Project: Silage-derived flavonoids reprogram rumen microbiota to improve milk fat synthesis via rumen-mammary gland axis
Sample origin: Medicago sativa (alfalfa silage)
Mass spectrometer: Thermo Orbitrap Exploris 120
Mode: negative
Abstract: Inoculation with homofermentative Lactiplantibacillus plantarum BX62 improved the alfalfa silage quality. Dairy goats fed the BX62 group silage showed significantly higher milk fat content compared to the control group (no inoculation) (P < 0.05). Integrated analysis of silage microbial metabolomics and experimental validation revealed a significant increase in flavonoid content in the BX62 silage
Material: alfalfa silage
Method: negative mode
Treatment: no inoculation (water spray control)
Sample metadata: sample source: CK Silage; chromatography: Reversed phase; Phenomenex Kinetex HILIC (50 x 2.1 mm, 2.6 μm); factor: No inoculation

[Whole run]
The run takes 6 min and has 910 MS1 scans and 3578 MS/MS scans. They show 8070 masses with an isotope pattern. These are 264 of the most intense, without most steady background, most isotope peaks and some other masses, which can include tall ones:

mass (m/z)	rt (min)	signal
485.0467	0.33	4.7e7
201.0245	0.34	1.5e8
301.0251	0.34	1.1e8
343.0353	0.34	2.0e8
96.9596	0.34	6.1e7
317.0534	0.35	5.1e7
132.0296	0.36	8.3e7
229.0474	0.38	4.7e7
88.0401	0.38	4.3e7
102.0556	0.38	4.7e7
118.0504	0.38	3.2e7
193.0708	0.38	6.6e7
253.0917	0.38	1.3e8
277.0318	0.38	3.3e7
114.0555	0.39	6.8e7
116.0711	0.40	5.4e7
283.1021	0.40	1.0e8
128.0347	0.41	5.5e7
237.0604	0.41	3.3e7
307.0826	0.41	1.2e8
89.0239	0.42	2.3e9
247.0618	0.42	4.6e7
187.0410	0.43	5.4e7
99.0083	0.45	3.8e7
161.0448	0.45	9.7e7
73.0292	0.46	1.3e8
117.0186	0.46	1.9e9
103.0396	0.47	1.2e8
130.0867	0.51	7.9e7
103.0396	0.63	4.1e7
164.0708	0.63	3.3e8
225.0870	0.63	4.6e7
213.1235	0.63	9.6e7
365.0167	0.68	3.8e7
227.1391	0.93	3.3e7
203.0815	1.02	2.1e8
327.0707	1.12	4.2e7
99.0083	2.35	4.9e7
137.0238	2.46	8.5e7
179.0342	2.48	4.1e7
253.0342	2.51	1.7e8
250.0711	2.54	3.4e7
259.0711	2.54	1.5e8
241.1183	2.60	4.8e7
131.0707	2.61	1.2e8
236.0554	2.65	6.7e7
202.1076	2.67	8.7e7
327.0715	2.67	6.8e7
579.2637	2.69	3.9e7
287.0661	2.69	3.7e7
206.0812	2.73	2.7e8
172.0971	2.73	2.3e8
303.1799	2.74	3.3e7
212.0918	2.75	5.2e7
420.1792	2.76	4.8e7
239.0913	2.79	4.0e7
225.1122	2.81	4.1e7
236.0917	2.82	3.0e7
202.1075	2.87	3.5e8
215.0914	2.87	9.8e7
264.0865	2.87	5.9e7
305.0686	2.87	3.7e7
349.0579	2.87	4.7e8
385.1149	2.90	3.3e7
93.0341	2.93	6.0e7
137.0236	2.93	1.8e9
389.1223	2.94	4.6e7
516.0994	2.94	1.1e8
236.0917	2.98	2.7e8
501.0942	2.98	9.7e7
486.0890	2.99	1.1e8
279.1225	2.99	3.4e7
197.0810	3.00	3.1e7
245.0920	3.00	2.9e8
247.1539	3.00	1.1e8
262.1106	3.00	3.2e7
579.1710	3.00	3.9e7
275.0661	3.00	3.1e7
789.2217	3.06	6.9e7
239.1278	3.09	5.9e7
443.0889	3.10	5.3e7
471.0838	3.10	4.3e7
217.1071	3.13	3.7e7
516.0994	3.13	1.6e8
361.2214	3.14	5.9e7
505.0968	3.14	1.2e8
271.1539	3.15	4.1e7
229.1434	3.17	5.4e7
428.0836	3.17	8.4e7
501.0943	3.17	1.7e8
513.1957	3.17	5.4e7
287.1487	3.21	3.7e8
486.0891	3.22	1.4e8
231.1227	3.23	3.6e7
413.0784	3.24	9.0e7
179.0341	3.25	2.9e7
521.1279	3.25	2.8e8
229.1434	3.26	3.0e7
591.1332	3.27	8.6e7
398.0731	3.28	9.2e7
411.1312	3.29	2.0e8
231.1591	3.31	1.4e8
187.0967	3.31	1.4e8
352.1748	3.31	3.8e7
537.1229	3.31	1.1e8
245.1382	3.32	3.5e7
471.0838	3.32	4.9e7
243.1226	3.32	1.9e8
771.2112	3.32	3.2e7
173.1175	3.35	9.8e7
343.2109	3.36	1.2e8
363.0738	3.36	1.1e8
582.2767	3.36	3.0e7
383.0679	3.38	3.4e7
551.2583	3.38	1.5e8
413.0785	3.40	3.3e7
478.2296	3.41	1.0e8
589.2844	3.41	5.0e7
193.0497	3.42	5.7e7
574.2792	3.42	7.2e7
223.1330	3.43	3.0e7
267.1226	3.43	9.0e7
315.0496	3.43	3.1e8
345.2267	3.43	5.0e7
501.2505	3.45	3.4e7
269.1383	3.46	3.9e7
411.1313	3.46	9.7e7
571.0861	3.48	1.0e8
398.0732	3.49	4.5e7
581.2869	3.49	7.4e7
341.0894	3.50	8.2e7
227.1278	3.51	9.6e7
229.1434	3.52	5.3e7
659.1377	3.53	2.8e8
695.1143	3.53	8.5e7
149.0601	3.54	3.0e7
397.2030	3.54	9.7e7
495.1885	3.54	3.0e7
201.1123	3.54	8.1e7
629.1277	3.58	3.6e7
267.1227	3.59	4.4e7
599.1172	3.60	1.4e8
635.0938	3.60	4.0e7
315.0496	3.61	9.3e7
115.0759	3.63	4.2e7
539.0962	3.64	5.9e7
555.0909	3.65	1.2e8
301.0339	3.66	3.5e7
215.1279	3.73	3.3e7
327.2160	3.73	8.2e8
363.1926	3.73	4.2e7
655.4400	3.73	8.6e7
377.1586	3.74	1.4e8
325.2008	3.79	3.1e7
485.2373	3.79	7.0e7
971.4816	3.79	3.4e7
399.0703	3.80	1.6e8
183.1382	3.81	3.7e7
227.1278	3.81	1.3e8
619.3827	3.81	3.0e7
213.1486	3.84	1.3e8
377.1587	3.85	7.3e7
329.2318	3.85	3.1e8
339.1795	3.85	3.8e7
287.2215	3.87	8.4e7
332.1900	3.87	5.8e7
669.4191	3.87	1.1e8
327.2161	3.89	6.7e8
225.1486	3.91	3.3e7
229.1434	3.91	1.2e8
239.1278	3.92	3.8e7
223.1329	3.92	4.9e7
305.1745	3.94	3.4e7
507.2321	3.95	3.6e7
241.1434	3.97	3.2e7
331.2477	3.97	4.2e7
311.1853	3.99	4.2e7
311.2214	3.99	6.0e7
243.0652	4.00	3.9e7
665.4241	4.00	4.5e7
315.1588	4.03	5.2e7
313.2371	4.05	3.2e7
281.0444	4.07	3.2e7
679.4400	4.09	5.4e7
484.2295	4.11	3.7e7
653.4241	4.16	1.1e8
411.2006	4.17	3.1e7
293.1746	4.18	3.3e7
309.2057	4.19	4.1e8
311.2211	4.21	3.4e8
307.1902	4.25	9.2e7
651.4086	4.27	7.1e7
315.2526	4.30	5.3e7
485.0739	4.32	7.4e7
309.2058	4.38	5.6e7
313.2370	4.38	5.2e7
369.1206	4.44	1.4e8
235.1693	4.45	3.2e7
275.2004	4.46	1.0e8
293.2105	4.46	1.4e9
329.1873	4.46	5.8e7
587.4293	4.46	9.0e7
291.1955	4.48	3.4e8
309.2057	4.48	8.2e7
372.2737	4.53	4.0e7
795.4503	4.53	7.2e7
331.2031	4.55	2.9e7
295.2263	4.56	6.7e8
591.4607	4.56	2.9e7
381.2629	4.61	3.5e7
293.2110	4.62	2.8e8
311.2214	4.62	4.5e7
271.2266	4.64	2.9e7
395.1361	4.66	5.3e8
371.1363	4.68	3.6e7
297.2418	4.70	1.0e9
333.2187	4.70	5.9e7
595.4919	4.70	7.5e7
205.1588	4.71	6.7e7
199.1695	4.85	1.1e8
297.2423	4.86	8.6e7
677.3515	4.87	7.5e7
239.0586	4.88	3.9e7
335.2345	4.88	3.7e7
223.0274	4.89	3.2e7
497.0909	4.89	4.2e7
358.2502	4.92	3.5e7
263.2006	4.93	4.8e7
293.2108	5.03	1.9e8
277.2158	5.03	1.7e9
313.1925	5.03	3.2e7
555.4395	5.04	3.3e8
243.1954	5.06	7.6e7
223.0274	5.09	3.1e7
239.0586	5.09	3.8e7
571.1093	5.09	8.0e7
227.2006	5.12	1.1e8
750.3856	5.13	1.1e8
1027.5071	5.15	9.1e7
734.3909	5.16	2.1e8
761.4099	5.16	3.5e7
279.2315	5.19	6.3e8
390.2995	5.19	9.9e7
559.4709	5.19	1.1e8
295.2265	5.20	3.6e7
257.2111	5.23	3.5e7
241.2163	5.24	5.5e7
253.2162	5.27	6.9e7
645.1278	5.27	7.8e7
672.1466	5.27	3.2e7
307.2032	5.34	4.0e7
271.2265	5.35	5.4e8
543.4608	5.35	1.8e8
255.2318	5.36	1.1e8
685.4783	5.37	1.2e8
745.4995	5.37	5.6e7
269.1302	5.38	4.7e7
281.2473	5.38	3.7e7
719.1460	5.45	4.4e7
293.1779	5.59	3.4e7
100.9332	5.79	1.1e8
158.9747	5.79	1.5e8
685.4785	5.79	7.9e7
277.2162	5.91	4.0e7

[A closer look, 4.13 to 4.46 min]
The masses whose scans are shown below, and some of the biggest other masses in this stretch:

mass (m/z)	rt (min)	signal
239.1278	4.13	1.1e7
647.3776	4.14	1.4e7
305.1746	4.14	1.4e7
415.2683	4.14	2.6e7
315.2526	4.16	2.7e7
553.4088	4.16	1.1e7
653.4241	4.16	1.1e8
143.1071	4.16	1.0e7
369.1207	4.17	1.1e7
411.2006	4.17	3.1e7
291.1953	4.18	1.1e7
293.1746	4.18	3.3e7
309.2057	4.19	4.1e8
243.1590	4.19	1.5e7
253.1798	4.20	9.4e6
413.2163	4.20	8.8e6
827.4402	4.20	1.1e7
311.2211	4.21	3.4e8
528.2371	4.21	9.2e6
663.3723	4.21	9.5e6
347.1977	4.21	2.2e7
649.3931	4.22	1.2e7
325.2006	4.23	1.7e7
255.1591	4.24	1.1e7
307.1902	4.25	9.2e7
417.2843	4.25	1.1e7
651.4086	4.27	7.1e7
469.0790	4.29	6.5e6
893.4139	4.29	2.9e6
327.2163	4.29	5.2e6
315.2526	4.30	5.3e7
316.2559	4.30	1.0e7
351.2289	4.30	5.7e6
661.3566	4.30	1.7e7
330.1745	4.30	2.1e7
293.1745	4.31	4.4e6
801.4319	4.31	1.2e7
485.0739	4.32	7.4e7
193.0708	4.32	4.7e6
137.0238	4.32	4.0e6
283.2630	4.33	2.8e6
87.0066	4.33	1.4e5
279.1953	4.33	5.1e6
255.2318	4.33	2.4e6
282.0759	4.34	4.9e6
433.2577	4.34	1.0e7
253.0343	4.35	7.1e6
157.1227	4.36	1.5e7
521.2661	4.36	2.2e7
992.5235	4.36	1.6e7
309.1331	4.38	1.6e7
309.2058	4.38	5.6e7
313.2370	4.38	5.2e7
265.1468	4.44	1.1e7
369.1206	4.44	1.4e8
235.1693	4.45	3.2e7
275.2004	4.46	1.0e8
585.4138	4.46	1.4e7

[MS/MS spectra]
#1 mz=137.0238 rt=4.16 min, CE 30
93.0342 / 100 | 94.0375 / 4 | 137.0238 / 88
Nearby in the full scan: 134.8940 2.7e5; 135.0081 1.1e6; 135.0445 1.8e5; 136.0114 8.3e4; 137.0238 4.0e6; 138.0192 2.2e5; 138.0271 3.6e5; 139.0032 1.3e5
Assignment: C7H5O3-; most likely C7H6O3 as [M-H]-. No structure assigned. Confidence 0.99.
Chance of each structure for C7H6O3 [M-H]-:
  0.24 4-Hydroxybenzoic acid, O=C(O)c1ccc(O)cc1
  0.15 Salicylic acid, O=C(O)c1ccccc1O
  0.03 3-oxocyclohexa-1,4-diene-1-carboxylic acid, O=C1C=CCC(C(=O)O)=C1
  0.58 not listed
Peak formulas, by exact mass:
  137.0238 C7H5O3- (precursor)
  93.0342 C6H5O- (CO2 lost)

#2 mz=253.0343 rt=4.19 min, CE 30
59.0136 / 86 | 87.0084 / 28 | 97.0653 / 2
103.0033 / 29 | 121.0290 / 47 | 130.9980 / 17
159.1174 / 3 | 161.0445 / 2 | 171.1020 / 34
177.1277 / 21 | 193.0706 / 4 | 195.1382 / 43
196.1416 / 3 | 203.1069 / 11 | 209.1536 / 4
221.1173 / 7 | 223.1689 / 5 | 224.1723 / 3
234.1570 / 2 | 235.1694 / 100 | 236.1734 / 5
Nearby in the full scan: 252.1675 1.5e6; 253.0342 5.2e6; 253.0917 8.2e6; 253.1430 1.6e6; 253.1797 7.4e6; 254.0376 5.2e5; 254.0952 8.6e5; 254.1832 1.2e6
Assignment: C11H9O7-; most likely C11H10O7 as [M-H]-. No structure assigned. The spectrum may be mixed.

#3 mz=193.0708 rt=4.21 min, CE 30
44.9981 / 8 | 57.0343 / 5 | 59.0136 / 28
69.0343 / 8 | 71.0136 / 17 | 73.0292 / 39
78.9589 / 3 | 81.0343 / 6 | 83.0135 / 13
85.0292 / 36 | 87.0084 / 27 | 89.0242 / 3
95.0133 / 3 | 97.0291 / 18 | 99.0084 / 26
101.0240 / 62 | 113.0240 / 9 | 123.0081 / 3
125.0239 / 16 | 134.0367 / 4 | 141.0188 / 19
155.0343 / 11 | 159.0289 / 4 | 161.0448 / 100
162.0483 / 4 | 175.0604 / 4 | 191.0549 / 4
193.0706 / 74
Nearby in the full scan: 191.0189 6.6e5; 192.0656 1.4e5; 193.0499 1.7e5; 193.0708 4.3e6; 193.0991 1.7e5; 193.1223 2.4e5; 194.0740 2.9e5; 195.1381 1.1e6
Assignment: Tentative: Quebrachitol (C7H14O6, [M-H]-), COC1C(O)C(O)C(O)C(O)C1O, or a close isomer.
Peak formulas, by exact mass:
  193.0706 C7H13O6- (precursor)
  175.0604 C7H11O5- (H2O lost)
  161.0448 C6H9O5- (CH4O lost)
  159.0289 C6H7O5-
  141.0188 C6H5O4-
  125.0239 C6H5O3-
  113.0240 C5H5O3-
  101.0240 C4H5O3- (C3H8O3 lost)
  99.0084 C4H3O3-
  97.0291 C5H5O2-
  95.0133 C5H3O2-
  87.0084 C3H3O3-
  85.0292 C4H5O2-
  83.0135 C4H3O2-
  81.0343 C5H5O-
  73.0292 C3H5O2-
  71.0136 C3H3O2-
  69.0343 C4H5O-
  59.0136 C2H3O2-
  57.0343 C3H5O-

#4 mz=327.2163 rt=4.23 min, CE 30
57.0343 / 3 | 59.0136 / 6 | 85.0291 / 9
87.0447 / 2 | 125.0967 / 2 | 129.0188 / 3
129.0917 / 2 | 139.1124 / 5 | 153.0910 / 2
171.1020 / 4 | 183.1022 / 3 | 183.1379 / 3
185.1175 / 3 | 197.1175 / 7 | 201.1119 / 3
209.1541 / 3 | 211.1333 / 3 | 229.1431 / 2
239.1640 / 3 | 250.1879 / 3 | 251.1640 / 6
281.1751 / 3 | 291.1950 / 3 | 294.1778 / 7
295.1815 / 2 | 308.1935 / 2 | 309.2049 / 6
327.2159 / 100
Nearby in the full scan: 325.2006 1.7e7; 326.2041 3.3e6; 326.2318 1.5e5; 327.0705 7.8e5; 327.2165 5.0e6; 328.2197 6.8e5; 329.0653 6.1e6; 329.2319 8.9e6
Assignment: C18H31O5-; most likely C18H32O5 as [M-H]-. No structure assigned. Confidence 0.98.
Peak formulas, by exact mass:
  327.2159 C18H31O5- (precursor)
  309.2049 C18H29O4- (H2O lost)
  291.1950 C18H27O3- (2 H2O lost)
  281.1751 C16H25O4- (C2H6O lost)
  251.1640 C15H23O3- (C3H8O2 lost)
  239.1640 C14H23O3- (C4H8O2 lost)
  229.1431 C12H21O4- (C6H10O lost)
  211.1333 C12H19O3-
  209.1541 C13H21O2-
  201.1119 C10H17O4-
  197.1175 C11H17O3-
  185.1175 C10H17O3-
  183.1379 C11H19O2-
  183.1022 C10H15O3-
  171.1020 C9H15O3-
  153.0910 C9H13O2-
  139.1124 C9H15O-
  129.0917 C7H13O2-
  129.0188 C5H5O4-
  125.0967 C8H13O-
  87.0447 C4H7O2-
  85.0291 C4H5O2-
  59.0136 C2H3O2-
  57.0343 C3H5O-

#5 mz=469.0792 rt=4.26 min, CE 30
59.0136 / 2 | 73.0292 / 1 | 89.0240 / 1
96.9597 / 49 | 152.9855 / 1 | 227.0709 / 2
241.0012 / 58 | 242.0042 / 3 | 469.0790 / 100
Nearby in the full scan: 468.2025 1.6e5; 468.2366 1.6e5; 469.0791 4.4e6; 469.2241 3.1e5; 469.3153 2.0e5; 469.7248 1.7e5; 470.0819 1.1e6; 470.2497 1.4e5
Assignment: C20H21O11S-; most likely C20H22O11S as [M-H]-. No structure assigned. Confidence 0.97.
Peak formulas, by exact mass:
  469.0790 C20H21O11S- (precursor)
  241.0012 C6H9O8S-
  96.9597 HO4S-

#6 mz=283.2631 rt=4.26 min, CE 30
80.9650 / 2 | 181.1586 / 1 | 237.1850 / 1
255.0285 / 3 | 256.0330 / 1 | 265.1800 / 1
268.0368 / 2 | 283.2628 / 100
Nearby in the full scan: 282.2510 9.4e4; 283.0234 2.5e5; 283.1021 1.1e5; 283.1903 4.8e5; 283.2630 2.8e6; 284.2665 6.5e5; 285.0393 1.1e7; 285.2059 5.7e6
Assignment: Ion formula probably C18H35O2-.

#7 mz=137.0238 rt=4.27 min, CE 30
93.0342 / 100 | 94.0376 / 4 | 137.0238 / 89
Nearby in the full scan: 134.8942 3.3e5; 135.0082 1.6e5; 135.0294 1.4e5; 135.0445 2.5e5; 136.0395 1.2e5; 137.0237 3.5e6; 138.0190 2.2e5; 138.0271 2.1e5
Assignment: C7H5O3-; most likely C7H6O3 as [M-H]-. No structure assigned. Confidence 0.99.
Chance of each structure for C7H6O3 [M-H]-:
  0.24 4-Hydroxybenzoic acid, O=C(O)c1ccc(O)cc1
  0.15 Salicylic acid, O=C(O)c1ccccc1O
  0.03 3-oxocyclohexa-1,4-diene-1-carboxylic acid, O=C1C=CCC(C(=O)O)=C1
  0.58 not listed
Peak formulas, by exact mass:
  137.0238 C7H5O3- (precursor)
  93.0342 C6H5O- (CO2 lost)

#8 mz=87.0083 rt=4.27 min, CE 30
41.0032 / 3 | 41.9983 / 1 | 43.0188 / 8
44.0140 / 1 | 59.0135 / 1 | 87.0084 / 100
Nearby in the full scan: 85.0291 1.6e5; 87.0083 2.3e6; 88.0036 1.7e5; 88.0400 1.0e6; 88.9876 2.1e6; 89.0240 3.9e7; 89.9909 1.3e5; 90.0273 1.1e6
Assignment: Ion formula C3H3O3-; adduct and structure open. Confidence 1.00.
Peak formulas, by exact mass:
  87.0084 C3H3O3- (precursor)
  59.0135 C2H3O2- (CO lost)
  43.0188 C2H3O- (CO2 lost)
  41.0032 C2HO- (CH2O2 lost)

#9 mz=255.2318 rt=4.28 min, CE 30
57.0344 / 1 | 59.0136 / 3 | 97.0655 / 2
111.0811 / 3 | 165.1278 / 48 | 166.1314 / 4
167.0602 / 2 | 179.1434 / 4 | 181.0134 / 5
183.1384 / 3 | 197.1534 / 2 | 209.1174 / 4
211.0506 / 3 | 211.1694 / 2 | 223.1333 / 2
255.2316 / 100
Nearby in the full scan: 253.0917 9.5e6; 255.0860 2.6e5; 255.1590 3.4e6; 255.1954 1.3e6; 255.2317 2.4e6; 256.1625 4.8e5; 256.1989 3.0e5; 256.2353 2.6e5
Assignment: C16H31O2-; most likely C16H32O2 as [M-H]-. No structure assigned. The spectrum may be mixed.

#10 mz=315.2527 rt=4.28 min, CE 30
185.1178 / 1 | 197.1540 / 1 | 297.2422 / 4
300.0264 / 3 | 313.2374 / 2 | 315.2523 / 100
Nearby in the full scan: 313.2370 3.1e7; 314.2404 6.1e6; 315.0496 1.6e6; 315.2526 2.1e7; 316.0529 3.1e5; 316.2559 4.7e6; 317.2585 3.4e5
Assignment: Ion formula C18H35O4-; adduct and structure open. Confidence 0.99. Class: Fatty Acyls.
Peak formulas, by exact mass:
  315.2523 C18H35O4- (precursor)
  297.2422 C18H33O3- (H2O lost)
  197.1540 C12H21O2-
  185.1178 C10H17O3-

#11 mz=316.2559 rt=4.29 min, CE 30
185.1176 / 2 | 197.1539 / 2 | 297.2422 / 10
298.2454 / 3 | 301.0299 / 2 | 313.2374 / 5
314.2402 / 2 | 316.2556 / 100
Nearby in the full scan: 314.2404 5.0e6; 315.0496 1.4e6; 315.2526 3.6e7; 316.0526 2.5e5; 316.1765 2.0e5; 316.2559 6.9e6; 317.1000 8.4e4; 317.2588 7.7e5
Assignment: Tentatively 9,10-Dihydroxystearic acid, CCCCCCCCC(O)C(O)CCCCCCCC(=O)O or a related isomer (C18H36O4, [M-H]-). The selected precursor is its M+1 isotope peak. Confidence 0.66.

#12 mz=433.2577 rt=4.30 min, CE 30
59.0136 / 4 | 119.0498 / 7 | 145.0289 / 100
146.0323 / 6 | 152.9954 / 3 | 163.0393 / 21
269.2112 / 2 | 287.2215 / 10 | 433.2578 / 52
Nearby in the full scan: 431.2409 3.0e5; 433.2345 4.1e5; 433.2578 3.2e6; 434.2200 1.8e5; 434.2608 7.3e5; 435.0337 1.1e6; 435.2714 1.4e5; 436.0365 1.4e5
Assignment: C25H37O6-; most likely C25H38O6 as [M-H]-. No structure assigned. Confidence 0.98.
Chance of each structure for C25H38O6 [M-H]-:
  0.04 O=C(O)CCCCCCCC(O)CCCCCCCOC(=O)C=Cc1ccc(O)cc1 (in silico)
  0.04 O=C(O)CCCCCCCCC(O)CCCCCCOC(=O)C=Cc1ccc(O)cc1 (in silico)
  0.03 O=C(O)CCCCCCCCC(CCCCCCO)OC(=O)C=Cc1ccc(O)cc1 (in silico)
  0.89 not listed
Peak formulas, by exact mass:
  433.2578 C25H37O6- (precursor)
  287.2215 C16H31O4-
  163.0393 C9H7O3-
  145.0289 C9H5O2-
  119.0498 C8H7O-
  59.0136 C2H3O2-

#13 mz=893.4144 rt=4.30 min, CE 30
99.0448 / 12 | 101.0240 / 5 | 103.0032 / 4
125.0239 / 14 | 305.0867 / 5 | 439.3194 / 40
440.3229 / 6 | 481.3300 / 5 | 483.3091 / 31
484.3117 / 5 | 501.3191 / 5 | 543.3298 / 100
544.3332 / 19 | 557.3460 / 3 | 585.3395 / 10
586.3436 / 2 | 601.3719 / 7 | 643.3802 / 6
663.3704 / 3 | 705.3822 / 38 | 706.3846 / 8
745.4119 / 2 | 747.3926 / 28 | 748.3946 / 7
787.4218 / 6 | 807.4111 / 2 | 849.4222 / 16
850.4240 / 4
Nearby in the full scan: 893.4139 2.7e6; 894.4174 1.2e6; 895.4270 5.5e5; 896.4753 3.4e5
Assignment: C45H65O18-; most likely C45H66O18 as [M-H]-. No structure assigned. Confidence 0.94.
Peak formulas, by exact mass:
  849.4222 C44H65O16- (CO2 lost)
  787.4218 C43H63O13-
  747.3926 C40H59O13-
  705.3822 C38H57O12-
  601.3719 C35H53O8-
  585.3395 C34H49O8-
  543.3298 C32H47O7-
  501.3191 C30H45O6-
  483.3091 C30H43O5-
  481.3300 C31H45O4-
  439.3194 C29H43O3-
  305.0867 C12H17O9-
  125.0239 C6H5O3-
  101.0240 C4H5O3-
  99.0448 C5H7O2-

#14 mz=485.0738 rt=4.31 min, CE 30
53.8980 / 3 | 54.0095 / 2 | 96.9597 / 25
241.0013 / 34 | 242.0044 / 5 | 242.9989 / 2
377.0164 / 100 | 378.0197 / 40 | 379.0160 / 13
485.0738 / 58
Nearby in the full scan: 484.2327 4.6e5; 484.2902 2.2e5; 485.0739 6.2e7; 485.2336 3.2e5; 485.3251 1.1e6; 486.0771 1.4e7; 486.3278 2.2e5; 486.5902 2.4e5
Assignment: C20H21O12S-; most likely C20H22O12S as [M-H]-. No structure assigned. Confidence 0.95.
Peak formulas, by exact mass:
  485.0738 C20H21O12S- (precursor)
  377.0164 C13H13O11S-
  241.0013 C6H9O8S-
  96.9597 HO4S-

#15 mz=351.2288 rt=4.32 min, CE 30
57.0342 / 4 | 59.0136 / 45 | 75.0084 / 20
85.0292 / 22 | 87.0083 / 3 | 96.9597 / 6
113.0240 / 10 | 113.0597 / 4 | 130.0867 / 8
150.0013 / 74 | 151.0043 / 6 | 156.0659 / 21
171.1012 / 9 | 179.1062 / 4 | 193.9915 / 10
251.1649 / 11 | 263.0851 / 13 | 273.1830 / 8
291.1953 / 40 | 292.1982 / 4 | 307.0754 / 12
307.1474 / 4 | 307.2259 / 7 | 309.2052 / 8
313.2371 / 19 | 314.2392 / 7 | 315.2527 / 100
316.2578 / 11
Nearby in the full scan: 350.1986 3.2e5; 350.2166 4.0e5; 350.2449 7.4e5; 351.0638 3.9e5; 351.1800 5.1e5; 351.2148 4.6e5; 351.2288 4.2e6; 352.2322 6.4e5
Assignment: Ion formula C18H36ClO4-; adduct and structure open. This ion alone may not settle the call.

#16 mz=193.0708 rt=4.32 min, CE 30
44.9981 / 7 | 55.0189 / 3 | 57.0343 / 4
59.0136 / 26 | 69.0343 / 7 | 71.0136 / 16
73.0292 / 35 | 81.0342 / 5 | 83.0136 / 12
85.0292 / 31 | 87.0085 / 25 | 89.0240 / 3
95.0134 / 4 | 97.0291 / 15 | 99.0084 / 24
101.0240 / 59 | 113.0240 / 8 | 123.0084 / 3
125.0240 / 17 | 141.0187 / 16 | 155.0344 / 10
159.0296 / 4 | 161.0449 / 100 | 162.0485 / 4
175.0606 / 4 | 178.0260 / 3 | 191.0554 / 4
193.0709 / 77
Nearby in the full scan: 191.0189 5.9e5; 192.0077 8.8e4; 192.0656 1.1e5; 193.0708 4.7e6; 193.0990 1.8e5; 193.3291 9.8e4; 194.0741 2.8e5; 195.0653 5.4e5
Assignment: Formula C7H14O6, ion [M-H]-. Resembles Quebrachitol (OC1C(O)C(O)C(OC)C(O)C1O) but not peak for peak; possibly an isomer. Compound class: Organic oxygen compounds > Organooxygen compounds.
Peak formulas, by exact mass:
  193.0709 C7H13O6- (precursor)
  175.0606 C7H11O5- (H2O lost)
  161.0449 C6H9O5- (CH4O lost)
  159.0296 C6H7O5-
  141.0187 C6H5O4-
  125.0240 C6H5O3-
  113.0240 C5H5O3-
  101.0240 C4H5O3- (C3H8O3 lost)
  99.0084 C4H3O3-
  97.0291 C5H5O2-
  95.0134 C5H3O2-
  87.0085 C3H3O3-
  85.0292 C4H5O2-
  83.0136 C4H3O2-
  81.0342 C5H5O-
  73.0292 C3H5O2-
  71.0136 C3H3O2-
  69.0343 C4H5O-
  59.0136 C2H3O2-
  57.0343 C3H5O-
  55.0189 C3H3O-

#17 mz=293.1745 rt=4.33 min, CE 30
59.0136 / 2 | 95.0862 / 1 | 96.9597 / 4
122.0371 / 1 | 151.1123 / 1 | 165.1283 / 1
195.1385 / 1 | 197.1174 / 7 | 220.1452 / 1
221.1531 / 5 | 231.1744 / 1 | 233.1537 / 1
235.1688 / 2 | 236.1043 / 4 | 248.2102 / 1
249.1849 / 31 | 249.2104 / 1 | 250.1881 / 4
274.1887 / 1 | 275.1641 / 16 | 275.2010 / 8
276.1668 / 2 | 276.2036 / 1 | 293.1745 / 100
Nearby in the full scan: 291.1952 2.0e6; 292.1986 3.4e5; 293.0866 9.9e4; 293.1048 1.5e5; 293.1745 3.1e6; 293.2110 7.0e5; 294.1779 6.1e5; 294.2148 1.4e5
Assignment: Ion formula C17H25O4-; adduct and structure open. Possibly formed in the source. Confidence 1.00.
Peak formulas, by exact mass:
  293.1745 C17H25O4- (precursor)
  275.1641 C17H23O3- (H2O lost)
  249.1849 C16H25O2- (CO2 lost)
  236.1043 C13H16O4-•
  235.1688 C15H23O2- (C2H2O2 lost)
  231.1744 C16H23O- (CH2O3 lost)
  221.1531 C14H21O2- (C3H4O2 lost)
  197.1174 C11H17O3- (C6H8O lost)
  59.0136 C2H3O2-

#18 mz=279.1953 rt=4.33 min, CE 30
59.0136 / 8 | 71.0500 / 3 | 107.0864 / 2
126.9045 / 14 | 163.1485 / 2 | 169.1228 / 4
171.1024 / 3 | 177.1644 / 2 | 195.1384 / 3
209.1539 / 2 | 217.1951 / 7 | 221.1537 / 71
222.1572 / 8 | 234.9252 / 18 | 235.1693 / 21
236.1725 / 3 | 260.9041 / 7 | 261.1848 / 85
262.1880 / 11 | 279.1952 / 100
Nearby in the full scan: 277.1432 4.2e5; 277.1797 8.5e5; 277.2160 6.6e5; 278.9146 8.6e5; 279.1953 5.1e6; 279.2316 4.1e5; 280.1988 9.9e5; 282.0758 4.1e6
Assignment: Ion formula C17H27O3-; adduct and structure open. Confidence 1.00. Class: Fatty Acyls.
Peak formulas, by exact mass:
  279.1952 C17H27O3- (precursor)
  261.1848 C17H25O2- (H2O lost)
  235.1693 C15H23O2- (C2H4O lost)
  221.1537 C14H21O2- (C3H6O lost)
  217.1951 C16H25- (CH2O3 lost)
  169.1228 C10H17O2-
  59.0136 C2H3O2-

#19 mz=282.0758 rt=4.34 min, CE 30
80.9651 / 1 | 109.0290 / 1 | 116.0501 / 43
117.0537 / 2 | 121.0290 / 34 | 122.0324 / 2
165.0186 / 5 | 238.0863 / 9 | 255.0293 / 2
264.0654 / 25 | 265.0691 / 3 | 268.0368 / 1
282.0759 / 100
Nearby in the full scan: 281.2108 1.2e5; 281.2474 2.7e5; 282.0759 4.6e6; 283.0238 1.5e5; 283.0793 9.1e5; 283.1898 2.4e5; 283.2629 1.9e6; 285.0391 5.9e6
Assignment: C16H12NO4-; most likely C16H13NO4 as [M-H]-. No structure assigned. Confidence 0.98.
Peak formulas, by exact mass:
  282.0759 C16H12NO4- (precursor)
  264.0654 C16H10NO3- (H2O lost)
  238.0863 C15H12NO2- (CO2 lost)
  165.0186 C8H5O4-
  121.0290 C7H5O2-
  116.0501 C8H6N-

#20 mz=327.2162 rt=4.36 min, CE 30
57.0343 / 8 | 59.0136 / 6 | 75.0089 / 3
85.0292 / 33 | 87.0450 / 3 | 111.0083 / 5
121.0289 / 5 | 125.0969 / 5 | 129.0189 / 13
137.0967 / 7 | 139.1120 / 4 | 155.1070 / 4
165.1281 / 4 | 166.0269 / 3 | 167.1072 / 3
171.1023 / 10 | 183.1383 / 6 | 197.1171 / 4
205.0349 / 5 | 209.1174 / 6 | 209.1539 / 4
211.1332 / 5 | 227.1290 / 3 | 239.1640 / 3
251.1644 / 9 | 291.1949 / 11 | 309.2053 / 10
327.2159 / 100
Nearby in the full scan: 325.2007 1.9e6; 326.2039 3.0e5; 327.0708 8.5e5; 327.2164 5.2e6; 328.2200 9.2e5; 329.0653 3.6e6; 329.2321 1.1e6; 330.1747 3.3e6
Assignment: C18H31O5-; most likely C18H32O5 as [M-H]-. No structure assigned. Confidence 0.99.
Peak formulas, by exact mass:
  327.2159 C18H31O5- (precursor)
  309.2053 C18H29O4- (H2O lost)
  291.1949 C18H27O3- (2 H2O lost)
  251.1644 C15H23O3- (C3H8O2 lost)
  239.1640 C14H23O3- (C4H8O2 lost)
  211.1332 C12H19O3-
  209.1539 C13H21O2-
  209.1174 C12H17O3-
  197.1171 C11H17O3-
  183.1383 C11H19O2-
  171.1023 C9H15O3-
  167.1072 C10H15O2-
  165.1281 C11H17O-
  155.1070 C9H15O2-
  139.1120 C9H15O-
  137.0967 C9H13O-
  129.0189 C5H5O4-
  125.0969 C8H13O-
  121.0289 C7H5O2-
  111.0083 C5H3O3-
  87.0450 C4H7O2-
  85.0292 C4H5O2-
  75.0089 C2H3O3-
  59.0136 C2H3O2-
  57.0343 C3H5O-

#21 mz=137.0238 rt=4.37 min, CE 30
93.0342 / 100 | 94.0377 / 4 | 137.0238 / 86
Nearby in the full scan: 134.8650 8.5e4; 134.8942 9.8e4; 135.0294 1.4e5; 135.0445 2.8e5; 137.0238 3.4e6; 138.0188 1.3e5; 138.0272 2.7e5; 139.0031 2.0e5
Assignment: C7H5O3-; most likely C7H6O3 as [M-H]-. No structure assigned. Confidence 0.99.
Chance of each structure for C7H6O3 [M-H]-:
  0.24 4-Hydroxybenzoic acid, O=C(O)c1ccc(O)cc1
  0.15 Salicylic acid, O=C(O)c1ccccc1O
  0.03 3-oxocyclohexa-1,4-diene-1-carboxylic acid, O=C1C=CCC(C(=O)O)=C1
  0.58 not listed
Peak formulas, by exact mass:
  137.0238 C7H5O3- (precursor)
  93.0342 C6H5O- (CO2 lost)

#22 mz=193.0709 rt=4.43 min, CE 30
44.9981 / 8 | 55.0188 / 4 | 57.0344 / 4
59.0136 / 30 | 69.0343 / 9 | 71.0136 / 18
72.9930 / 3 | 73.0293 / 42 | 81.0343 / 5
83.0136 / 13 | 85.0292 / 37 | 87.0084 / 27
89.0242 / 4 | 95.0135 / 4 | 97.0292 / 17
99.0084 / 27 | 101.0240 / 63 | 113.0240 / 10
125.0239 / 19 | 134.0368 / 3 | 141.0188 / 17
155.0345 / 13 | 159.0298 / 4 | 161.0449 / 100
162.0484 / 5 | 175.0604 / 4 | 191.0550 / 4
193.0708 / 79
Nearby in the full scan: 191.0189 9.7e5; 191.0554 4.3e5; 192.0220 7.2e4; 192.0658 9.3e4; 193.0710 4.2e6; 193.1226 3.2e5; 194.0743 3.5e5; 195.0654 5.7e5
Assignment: C7H14O6, [M-H]-: Quebrachitol or an isomer (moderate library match). COC1C(O)C(O)C(O)C(O)C1O. (Organooxygen compounds).
Peak formulas, by exact mass:
  193.0708 C7H13O6- (precursor)
  175.0604 C7H11O5- (H2O lost)
  161.0449 C6H9O5- (CH4O lost)
  159.0298 C6H7O5-
  141.0188 C6H5O4-
  125.0239 C6H5O3-
  113.0240 C5H5O3-
  101.0240 C4H5O3- (C3H8O3 lost)
  99.0084 C4H3O3-
  97.0292 C5H5O2-
  95.0135 C5H3O2-
  87.0084 C3H3O3-
  85.0292 C4H5O2-
  83.0136 C4H3O2-
  81.0343 C5H5O-
  73.0293 C3H5O2-
  72.9930 C2HO3-
  71.0136 C3H3O2-
  69.0343 C4H5O-
  59.0136 C2H3O2-
  57.0344 C3H5O-
  55.0188 C3H3O-

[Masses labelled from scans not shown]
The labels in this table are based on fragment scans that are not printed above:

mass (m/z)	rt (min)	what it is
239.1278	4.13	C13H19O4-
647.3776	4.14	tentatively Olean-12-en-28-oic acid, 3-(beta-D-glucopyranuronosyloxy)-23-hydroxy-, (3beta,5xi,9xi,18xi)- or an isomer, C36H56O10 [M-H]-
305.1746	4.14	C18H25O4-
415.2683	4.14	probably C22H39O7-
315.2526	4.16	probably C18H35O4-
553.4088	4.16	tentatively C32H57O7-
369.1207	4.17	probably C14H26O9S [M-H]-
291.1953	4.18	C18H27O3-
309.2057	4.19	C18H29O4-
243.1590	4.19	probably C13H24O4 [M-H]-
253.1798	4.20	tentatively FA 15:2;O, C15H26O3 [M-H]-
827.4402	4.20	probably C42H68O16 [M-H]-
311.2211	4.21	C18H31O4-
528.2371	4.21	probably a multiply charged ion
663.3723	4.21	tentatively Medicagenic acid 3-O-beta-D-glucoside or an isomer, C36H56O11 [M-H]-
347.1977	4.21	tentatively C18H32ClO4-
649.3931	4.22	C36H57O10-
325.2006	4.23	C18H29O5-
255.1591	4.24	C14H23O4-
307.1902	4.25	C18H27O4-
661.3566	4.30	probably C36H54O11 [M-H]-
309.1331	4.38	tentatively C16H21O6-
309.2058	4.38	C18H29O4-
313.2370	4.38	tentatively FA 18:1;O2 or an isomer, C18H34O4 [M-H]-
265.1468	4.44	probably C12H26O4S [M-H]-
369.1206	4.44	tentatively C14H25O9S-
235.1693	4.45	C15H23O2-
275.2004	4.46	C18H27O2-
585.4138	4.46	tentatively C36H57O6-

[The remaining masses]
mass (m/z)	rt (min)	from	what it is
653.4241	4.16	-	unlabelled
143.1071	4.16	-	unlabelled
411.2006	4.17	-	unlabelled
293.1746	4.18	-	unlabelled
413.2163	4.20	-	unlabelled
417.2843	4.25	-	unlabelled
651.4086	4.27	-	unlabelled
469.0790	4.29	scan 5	probably C20H22O11S [M-H]-
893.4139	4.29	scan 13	probably C45H66O18 [M-H]-
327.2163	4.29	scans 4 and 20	probably C18H32O5 [M-H]-
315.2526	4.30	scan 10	C18H35O4-
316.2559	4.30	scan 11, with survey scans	probably an isotope peak of 315.2526
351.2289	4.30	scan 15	probably C18H36ClO4-
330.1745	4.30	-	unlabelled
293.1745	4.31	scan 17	C17H25O4-
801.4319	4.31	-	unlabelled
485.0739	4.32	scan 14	probably C20H22O12S [M-H]-
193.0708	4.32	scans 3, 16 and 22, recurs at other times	tentatively Quebrachitol or an isomer, C7H14O6 [M-H]- (perhaps background, or a peak's tail)
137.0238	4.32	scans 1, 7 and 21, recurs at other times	probably C7H6O3 [M-H]- (perhaps background, or a peak's tail)
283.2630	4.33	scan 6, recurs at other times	tentatively C18H35O2- (perhaps background, or a peak's tail)
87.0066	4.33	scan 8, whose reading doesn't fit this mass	unlabelled
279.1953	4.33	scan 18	C17H27O3-
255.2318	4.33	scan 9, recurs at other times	probably C16H32O2 [M-H]- (the spectrum may be mixed) (perhaps background, or a peak's tail)
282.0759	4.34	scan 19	probably C16H13NO4 [M-H]-
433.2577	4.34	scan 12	probably C25H38O6 [M-H]-
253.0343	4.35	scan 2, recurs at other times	probably C11H10O7 [M-H]- (the spectrum may be mixed) (perhaps background, or a peak's tail)
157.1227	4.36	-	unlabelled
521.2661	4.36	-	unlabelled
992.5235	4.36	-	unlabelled